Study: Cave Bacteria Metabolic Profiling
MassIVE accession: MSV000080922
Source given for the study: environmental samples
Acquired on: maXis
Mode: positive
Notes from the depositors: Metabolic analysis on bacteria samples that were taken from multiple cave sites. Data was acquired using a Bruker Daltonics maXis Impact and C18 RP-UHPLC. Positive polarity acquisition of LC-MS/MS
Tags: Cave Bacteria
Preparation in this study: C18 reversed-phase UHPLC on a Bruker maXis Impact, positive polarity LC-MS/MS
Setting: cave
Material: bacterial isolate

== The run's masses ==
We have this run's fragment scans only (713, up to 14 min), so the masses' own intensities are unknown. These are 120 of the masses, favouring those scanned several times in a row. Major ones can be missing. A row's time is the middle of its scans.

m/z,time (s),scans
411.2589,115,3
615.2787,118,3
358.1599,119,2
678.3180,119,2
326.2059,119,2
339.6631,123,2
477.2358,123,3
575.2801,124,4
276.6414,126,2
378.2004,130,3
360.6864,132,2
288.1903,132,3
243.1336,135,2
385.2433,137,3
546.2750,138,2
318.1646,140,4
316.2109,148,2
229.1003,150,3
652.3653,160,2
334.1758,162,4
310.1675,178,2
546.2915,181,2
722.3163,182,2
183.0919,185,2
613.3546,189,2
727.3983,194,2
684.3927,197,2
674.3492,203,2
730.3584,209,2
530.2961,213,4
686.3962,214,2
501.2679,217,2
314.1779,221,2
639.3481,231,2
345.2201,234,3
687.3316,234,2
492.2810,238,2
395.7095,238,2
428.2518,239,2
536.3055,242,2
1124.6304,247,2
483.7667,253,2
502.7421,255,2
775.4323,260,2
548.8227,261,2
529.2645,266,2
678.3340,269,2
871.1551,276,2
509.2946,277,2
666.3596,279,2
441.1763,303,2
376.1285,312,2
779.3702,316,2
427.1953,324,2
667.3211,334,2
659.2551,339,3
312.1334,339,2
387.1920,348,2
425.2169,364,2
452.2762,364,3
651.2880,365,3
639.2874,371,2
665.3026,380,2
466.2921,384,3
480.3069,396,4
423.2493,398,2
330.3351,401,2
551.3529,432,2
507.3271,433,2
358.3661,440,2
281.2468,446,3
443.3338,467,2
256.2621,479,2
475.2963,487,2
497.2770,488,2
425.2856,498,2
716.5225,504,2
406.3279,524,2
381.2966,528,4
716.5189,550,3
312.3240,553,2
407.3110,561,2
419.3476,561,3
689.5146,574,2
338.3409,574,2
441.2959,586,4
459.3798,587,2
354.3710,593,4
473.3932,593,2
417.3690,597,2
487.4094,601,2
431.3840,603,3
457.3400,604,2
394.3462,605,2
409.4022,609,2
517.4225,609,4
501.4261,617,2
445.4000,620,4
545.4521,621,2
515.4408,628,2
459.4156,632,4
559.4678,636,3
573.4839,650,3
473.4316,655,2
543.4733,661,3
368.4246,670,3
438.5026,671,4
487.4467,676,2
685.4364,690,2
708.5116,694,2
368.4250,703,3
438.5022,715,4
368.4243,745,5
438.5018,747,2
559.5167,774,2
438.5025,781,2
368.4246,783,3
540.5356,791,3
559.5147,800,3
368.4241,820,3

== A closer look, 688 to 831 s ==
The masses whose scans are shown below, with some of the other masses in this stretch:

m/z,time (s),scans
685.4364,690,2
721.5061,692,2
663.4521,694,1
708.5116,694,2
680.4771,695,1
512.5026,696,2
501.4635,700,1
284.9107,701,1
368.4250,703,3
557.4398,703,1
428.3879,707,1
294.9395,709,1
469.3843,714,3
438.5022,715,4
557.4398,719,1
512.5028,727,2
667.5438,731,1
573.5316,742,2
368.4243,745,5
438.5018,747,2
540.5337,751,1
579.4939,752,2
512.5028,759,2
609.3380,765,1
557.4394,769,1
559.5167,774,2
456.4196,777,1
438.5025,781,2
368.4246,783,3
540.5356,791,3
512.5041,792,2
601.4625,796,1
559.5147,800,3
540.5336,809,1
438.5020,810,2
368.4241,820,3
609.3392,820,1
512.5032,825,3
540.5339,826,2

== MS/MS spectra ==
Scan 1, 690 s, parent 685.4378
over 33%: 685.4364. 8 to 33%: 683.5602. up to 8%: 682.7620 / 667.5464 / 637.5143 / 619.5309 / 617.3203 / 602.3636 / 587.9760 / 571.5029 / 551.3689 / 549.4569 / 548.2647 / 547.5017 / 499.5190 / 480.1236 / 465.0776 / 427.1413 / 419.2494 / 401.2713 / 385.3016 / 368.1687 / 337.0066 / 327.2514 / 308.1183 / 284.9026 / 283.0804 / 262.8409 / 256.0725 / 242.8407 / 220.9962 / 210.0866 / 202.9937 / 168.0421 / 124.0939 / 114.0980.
Composition C42H63NaO4P+; not identified further. This ion alone may not settle the call.

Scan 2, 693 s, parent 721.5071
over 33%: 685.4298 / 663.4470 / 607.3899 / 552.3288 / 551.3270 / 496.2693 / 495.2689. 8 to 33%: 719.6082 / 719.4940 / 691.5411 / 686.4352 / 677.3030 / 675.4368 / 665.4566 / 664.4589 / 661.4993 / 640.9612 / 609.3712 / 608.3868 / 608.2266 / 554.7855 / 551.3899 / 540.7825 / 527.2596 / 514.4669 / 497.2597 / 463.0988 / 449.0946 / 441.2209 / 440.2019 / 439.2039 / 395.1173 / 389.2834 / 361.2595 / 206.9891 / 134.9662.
Ion formula probably C44H70N2O4P+. This ion alone may not settle the call.
Assigned peaks:
m/z 361.2595 C18H38N2O3P+
m/z 439.2039 C26H32O4P+
m/z 440.2019 C25H31NO4P+
m/z 441.2209 C26H34O4P+
m/z 495.2689 C30H40O4P+
m/z 497.2597 C28H38N2O4P+
m/z 551.3270 C34H48O4P+
m/z 552.3288 C33H47NO4P+
m/z 607.3899 C38H56O4P+
m/z 608.3868 C37H55NO4P+
m/z 663.4470 C42H64O4P+ loss of C2H6N2

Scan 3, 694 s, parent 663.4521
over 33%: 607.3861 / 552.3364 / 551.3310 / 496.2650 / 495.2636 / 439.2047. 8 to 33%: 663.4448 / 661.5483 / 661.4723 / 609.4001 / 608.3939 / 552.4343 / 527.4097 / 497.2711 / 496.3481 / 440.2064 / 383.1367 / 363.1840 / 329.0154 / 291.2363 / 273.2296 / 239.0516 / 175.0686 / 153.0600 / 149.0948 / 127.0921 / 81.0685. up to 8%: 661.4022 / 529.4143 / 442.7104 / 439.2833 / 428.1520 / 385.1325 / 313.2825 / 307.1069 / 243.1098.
Level 3: C42H63O4P | [M+H]+ | Tris(2,4-di-tert-butylphenyl)phosphate or isomer | CC(C)(C)c1ccc(OP(=O)(Oc2ccc(C(C)(C)C)cc2C(C)(C)C)Oc2ccc(C(C)(C)C)cc2C(C)(C)C)c(C(C)(C)C)c1.
Assigned peaks:
m/z 383.1367 C22H24O4P+
m/z 439.2047 C26H32O4P+
m/z 495.2636 C30H40O4P+
m/z 551.3310 C34H48O4P+

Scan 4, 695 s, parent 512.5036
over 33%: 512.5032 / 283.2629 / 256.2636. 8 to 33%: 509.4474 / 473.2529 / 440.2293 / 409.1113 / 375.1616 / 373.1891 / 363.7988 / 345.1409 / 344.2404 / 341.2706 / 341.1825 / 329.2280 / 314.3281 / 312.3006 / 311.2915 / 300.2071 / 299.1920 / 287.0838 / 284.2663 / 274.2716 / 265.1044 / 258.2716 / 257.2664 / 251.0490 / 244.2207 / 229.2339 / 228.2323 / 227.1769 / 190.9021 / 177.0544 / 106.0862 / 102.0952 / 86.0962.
Ion formula probably C32H66NO3+.
Assigned peaks:
m/z 86.0962 C5H12N+
m/z 106.0862 C4H12NO2+
m/z 228.2323 C14H30NO+
m/z 256.2636 C16H34NO+
m/z 274.2716 C16H36NO2+
m/z 283.2629 C18H35O2+
m/z 311.2915 C20H39O2+
m/z 512.5032 C32H66NO3+ precursor

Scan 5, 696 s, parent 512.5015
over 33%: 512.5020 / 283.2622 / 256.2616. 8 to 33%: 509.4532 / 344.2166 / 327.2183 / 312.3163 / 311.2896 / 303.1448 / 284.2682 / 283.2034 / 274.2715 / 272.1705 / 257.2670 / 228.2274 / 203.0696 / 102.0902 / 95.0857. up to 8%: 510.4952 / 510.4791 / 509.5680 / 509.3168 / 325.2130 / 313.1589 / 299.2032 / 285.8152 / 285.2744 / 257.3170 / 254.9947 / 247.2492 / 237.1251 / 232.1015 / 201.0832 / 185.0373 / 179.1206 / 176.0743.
Ion formula probably C32H66NO3+. This scan alone may not settle the call.
Assigned peaks:
m/z 95.0857 C7H11+
m/z 102.0902 C5H12NO+
m/z 256.2616 C16H34NO+
m/z 274.2715 C16H36NO2+
m/z 283.2622 C18H35O2+
m/z 512.5020 C32H66NO3+ precursor

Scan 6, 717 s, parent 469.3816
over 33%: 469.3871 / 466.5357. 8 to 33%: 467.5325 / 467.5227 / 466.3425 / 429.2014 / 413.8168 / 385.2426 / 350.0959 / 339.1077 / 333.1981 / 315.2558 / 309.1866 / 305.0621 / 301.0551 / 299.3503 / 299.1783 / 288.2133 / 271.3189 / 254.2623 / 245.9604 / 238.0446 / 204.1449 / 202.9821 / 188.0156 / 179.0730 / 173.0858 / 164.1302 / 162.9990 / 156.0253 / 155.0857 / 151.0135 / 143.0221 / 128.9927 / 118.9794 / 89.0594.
By mass alone: 89.0594 C4H9O2+. Often a marker: 89.0594 (polyethylene glycol unit); isomers are possible.

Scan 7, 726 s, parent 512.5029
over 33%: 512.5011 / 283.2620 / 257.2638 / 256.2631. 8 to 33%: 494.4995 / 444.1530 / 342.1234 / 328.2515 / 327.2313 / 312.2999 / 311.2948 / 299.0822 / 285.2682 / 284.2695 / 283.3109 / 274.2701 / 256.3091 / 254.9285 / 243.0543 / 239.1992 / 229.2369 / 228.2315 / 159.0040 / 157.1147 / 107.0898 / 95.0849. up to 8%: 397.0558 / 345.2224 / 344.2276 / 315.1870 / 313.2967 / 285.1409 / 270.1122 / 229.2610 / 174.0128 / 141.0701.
Ion formula probably C32H66NO3+. This scan alone may not settle the call.
Assigned peaks:
m/z 95.0849 C7H11+
m/z 228.2315 C14H30NO+
m/z 239.1992 C15H27O2+
m/z 256.2631 C16H34NO+
m/z 283.2620 C18H35O2+
m/z 311.2948 C20H39O2+
m/z 512.5011 C32H66NO3+ precursor

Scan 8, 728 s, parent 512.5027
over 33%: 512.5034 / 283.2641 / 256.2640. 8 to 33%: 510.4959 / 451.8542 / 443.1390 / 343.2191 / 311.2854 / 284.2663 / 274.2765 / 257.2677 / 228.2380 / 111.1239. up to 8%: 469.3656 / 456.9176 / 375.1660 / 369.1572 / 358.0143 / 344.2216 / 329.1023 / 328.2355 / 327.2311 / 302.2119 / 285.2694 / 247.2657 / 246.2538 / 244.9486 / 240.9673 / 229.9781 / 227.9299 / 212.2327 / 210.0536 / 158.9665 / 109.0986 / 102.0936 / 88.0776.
Ion formula probably C32H66NO3+.
Assigned peaks:
m/z 88.0776 C4H10NO+
m/z 256.2640 C16H34NO+
m/z 274.2765 C16H36NO2+
m/z 283.2641 C18H35O2+

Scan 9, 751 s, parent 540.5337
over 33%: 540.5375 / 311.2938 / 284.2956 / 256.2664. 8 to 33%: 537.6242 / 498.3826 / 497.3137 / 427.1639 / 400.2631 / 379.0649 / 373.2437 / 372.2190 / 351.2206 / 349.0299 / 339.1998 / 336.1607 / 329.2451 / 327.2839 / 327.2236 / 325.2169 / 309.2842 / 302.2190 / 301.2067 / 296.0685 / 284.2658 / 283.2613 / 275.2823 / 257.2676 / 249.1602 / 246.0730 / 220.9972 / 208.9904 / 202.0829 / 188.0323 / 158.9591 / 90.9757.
Ion formula probably C34H70NO3+. Some main peaks are unassigned, so the spectrum may be mixed.

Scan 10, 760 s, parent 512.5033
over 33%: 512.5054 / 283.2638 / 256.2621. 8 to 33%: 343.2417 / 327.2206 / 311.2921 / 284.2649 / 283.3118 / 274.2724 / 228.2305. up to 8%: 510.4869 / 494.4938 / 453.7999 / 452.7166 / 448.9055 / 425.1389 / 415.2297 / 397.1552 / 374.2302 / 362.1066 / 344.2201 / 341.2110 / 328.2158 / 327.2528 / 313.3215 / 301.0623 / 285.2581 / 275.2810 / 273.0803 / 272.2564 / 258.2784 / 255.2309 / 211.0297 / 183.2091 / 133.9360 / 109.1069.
Ion formula probably C32H66NO3+.
Assigned peaks:
m/z 183.2091 C13H27+
m/z 228.2305 C14H30NO+
m/z 255.2309 C16H31O2+
m/z 256.2621 C16H34NO+
m/z 258.2784 C16H36NO+
m/z 272.2564 C16H34NO2+
m/z 274.2724 C16H36NO2+
m/z 283.2638 C18H35O2+
m/z 311.2921 C20H39O2+
m/z 494.4938 C32H64NO2+ loss of H2O
m/z 512.5054 C32H66NO3+ precursor

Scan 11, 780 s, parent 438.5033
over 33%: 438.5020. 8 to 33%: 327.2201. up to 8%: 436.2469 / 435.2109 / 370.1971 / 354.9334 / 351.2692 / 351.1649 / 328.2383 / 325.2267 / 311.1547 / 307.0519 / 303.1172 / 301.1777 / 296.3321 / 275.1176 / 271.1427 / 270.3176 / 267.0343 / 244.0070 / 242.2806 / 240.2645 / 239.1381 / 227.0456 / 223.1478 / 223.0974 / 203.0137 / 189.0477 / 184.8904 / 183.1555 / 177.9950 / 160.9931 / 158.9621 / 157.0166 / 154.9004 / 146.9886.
Not annotated.

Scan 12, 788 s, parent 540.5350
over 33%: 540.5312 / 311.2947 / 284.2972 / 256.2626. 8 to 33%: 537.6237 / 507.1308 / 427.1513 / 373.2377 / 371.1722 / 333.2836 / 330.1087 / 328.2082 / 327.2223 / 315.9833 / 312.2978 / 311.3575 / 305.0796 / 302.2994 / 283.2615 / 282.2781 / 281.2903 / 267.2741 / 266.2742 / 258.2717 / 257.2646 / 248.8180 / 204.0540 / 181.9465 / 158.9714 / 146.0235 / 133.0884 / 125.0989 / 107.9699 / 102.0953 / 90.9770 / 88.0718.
Ion formula probably C34H70NO3+.
Assigned peaks:
m/z 256.2626 C16H34NO+
m/z 282.2781 C18H36NO+
m/z 283.2615 C18H35O2+
m/z 284.2972 C18H38NO+
m/z 311.2947 C20H39O2+
m/z 540.5312 C34H70NO3+ precursor

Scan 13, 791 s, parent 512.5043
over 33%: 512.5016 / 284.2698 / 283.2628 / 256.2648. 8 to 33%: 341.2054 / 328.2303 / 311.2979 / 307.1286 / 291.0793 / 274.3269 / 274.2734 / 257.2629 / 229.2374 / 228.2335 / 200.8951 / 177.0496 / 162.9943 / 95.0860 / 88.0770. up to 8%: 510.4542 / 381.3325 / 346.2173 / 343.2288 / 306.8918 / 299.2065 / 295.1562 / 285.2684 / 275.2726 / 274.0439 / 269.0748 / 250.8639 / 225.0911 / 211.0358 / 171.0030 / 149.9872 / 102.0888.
Ion formula probably C32H66NO3+.
Assigned peaks:
m/z 88.0770 C4H10NO+
m/z 95.0860 C7H11+
m/z 228.2335 C14H30NO+
m/z 256.2648 C16H34NO+
m/z 274.2734 C16H36NO2+
m/z 275.2726 C20H35+
m/z 283.2628 C18H35O2+
m/z 311.2979 C20H39O2+
m/z 512.5016 C32H66NO3+ precursor

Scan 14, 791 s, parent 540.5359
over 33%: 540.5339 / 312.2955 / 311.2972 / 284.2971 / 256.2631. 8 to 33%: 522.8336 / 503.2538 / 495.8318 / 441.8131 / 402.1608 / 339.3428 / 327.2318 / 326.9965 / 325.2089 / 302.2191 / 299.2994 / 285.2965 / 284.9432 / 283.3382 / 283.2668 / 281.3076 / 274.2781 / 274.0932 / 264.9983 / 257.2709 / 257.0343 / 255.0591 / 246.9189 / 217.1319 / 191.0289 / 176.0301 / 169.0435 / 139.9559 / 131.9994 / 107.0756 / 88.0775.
Ion formula probably C34H70NO3+. Some main peaks are unassigned, so the spectrum may be mixed.

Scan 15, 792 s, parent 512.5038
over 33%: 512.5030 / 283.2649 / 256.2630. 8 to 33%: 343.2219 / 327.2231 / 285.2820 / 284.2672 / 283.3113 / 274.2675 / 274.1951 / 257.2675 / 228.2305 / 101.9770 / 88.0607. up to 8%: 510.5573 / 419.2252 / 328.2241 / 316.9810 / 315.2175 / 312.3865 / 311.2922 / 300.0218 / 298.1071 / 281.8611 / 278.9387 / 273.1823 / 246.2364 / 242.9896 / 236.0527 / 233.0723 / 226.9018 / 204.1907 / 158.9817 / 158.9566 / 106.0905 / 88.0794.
Ion formula probably C32H66NO3+.
Assigned peaks:
m/z 228.2305 C14H30NO+
m/z 256.2630 C16H34NO+
m/z 283.2649 C18H35O2+
m/z 285.2820 C18H37O2+
m/z 311.2922 C20H39O2+
m/z 512.5030 C32H66NO3+ precursor

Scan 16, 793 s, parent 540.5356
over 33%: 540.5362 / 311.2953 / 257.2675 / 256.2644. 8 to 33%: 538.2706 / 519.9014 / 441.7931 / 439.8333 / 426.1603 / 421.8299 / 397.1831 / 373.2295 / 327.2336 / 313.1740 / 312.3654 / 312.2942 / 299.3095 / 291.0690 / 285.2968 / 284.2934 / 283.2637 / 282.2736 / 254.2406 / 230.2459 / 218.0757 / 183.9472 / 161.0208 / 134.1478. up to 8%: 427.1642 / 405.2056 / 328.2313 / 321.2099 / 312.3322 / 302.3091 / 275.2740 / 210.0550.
Ion formula probably C34H70NO3+.

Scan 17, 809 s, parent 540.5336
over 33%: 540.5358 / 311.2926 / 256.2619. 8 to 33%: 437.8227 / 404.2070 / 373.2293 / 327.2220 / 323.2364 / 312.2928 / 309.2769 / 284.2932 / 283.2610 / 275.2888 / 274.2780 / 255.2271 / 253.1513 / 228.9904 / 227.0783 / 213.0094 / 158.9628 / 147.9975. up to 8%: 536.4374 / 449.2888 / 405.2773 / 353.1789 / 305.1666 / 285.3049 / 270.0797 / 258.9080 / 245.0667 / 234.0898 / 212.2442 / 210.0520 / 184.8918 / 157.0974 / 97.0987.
Ion formula probably C34H70NO3+.
Assigned peaks:
m/z 256.2619 C16H34NO+
m/z 283.2610 C18H35O2+
m/z 284.2932 C18H38NO+
m/z 311.2926 C20H39O2+
m/z 312.2928 C19H38NO2+
m/z 540.5358 C34H70NO3+ precursor

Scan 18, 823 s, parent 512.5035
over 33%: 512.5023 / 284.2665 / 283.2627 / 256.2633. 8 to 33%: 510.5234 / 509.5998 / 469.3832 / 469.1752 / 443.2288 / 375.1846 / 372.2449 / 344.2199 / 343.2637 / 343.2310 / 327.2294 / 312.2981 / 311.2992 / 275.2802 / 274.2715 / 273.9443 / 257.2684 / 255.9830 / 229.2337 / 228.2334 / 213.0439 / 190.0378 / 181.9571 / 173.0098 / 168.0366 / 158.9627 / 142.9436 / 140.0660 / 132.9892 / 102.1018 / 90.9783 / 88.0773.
Ion formula probably C32H66NO3+. Some main peaks are unassigned, so the spectrum may be mixed.

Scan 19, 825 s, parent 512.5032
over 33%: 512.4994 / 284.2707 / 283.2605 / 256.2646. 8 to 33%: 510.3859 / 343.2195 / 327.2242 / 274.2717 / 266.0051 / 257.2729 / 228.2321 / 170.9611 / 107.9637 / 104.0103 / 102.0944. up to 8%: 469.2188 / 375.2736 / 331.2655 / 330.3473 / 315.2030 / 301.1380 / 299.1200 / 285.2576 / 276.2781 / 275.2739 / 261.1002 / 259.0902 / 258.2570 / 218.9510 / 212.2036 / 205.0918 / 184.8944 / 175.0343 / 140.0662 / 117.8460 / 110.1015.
Ion formula probably C32H66NO3+.
Assigned peaks:
m/z 212.2036 C13H26NO+
m/z 228.2321 C14H30NO+
m/z 256.2646 C16H34NO+
m/z 274.2717 C16H36NO2+
m/z 275.2739 C20H35+
m/z 283.2605 C18H35O2+
m/z 512.4994 C32H66NO3+ precursor

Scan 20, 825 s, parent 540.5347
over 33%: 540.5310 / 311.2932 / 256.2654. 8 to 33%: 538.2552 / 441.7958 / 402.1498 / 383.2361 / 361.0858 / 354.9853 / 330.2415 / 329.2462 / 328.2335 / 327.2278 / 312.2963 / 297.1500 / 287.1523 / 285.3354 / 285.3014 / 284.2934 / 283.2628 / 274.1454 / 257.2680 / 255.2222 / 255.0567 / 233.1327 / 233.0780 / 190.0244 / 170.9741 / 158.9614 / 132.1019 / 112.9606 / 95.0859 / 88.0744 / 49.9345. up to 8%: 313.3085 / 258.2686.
Ion formula probably C34H70NO3+.
Assigned peaks:
m/z 88.0744 C4H10NO+
m/z 95.0859 C7H11+
m/z 132.1019 C6H14NO2+
m/z 256.2654 C16H34NO+
m/z 283.2628 C18H35O2+
m/z 284.2934 C18H38NO+
m/z 311.2932 C20H39O2+
m/z 313.3085 C20H41O2+
m/z 540.5310 C34H70NO3+ precursor

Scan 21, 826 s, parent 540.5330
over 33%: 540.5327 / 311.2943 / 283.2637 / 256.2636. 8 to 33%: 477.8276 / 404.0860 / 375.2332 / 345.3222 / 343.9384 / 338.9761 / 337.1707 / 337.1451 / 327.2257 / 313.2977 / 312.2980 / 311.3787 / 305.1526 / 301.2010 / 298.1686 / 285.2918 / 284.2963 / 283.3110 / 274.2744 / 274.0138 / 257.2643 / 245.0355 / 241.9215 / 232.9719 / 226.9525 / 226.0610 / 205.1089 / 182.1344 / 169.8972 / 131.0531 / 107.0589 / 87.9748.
Ranked ion formulas (unconfirmed): C34H70NO3+, score 0.49.

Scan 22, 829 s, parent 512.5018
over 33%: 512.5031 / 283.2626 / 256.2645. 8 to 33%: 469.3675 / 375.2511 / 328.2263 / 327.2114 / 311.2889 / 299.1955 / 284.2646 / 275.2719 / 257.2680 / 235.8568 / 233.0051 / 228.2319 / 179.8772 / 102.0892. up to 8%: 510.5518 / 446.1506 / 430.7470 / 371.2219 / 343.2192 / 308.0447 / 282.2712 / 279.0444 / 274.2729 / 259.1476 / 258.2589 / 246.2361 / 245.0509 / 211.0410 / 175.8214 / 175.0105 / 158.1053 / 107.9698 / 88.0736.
Ion formula probably C32H66NO3+.
Assigned peaks:
m/z 228.2319 C14H30NO+
m/z 256.2645 C16H34NO+
m/z 274.2729 C16H36NO2+
m/z 275.2719 C20H35+
m/z 283.2626 C18H35O2+
m/z 512.5031 C32H66NO3+ precursor

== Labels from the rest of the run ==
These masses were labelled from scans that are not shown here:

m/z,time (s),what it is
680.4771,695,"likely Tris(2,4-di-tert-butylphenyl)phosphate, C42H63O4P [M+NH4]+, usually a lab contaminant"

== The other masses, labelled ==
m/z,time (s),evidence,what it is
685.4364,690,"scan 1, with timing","probably [M+Na]+ of the molecule that gives 680.4771 (likely Tris(2,4-di-tert-butylphenyl)phosphate), usually a lab contaminant"
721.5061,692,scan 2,tentatively C44H70N2O4P+
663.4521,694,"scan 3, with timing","probably [M+H]+ of the molecule that gives 680.4771 (likely Tris(2,4-di-tert-butylphenyl)phosphate), usually a lab contaminant"
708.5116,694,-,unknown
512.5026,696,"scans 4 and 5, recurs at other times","tentatively C32H66NO3+ (perhaps background, or a peak's tail)"
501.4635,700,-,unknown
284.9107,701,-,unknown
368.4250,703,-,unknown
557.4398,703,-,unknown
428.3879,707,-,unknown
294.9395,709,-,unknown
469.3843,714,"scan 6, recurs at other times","unknown (perhaps background, or a peak's tail)"
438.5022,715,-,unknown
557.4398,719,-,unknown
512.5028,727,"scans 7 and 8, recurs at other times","tentatively C32H66NO3+ (perhaps background, or a peak's tail)"
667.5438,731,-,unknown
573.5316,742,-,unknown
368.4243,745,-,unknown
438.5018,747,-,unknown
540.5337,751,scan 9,tentatively C34H70NO3+ (the spectrum may be mixed)
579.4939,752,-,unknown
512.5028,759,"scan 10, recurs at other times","tentatively C32H66NO3+ (perhaps background, or a peak's tail)"
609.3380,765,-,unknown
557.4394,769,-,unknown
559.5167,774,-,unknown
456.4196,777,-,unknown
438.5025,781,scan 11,unknown
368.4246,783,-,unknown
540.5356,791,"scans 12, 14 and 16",tentatively C34H70NO3+
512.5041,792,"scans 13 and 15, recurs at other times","tentatively C32H66NO3+ (perhaps background, or a peak's tail)"
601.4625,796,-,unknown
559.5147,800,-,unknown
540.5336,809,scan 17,tentatively C34H70NO3+
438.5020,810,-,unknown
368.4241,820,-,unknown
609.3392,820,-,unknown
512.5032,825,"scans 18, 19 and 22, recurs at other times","tentatively C32H66NO3+ (the spectrum may be mixed) (perhaps background, or a peak's tail)"
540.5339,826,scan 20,tentatively C34H70NO3+

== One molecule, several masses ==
- At 695 s, 3 masses probably come from one molecule, likely Tris(2,4-di-tert-butylphenyl)phosphate (C42H63O4P), usually a lab contaminant: 680.4771 [M+NH4]+, 663.4521 [M+H]+ and 685.4364 [M+Na]+.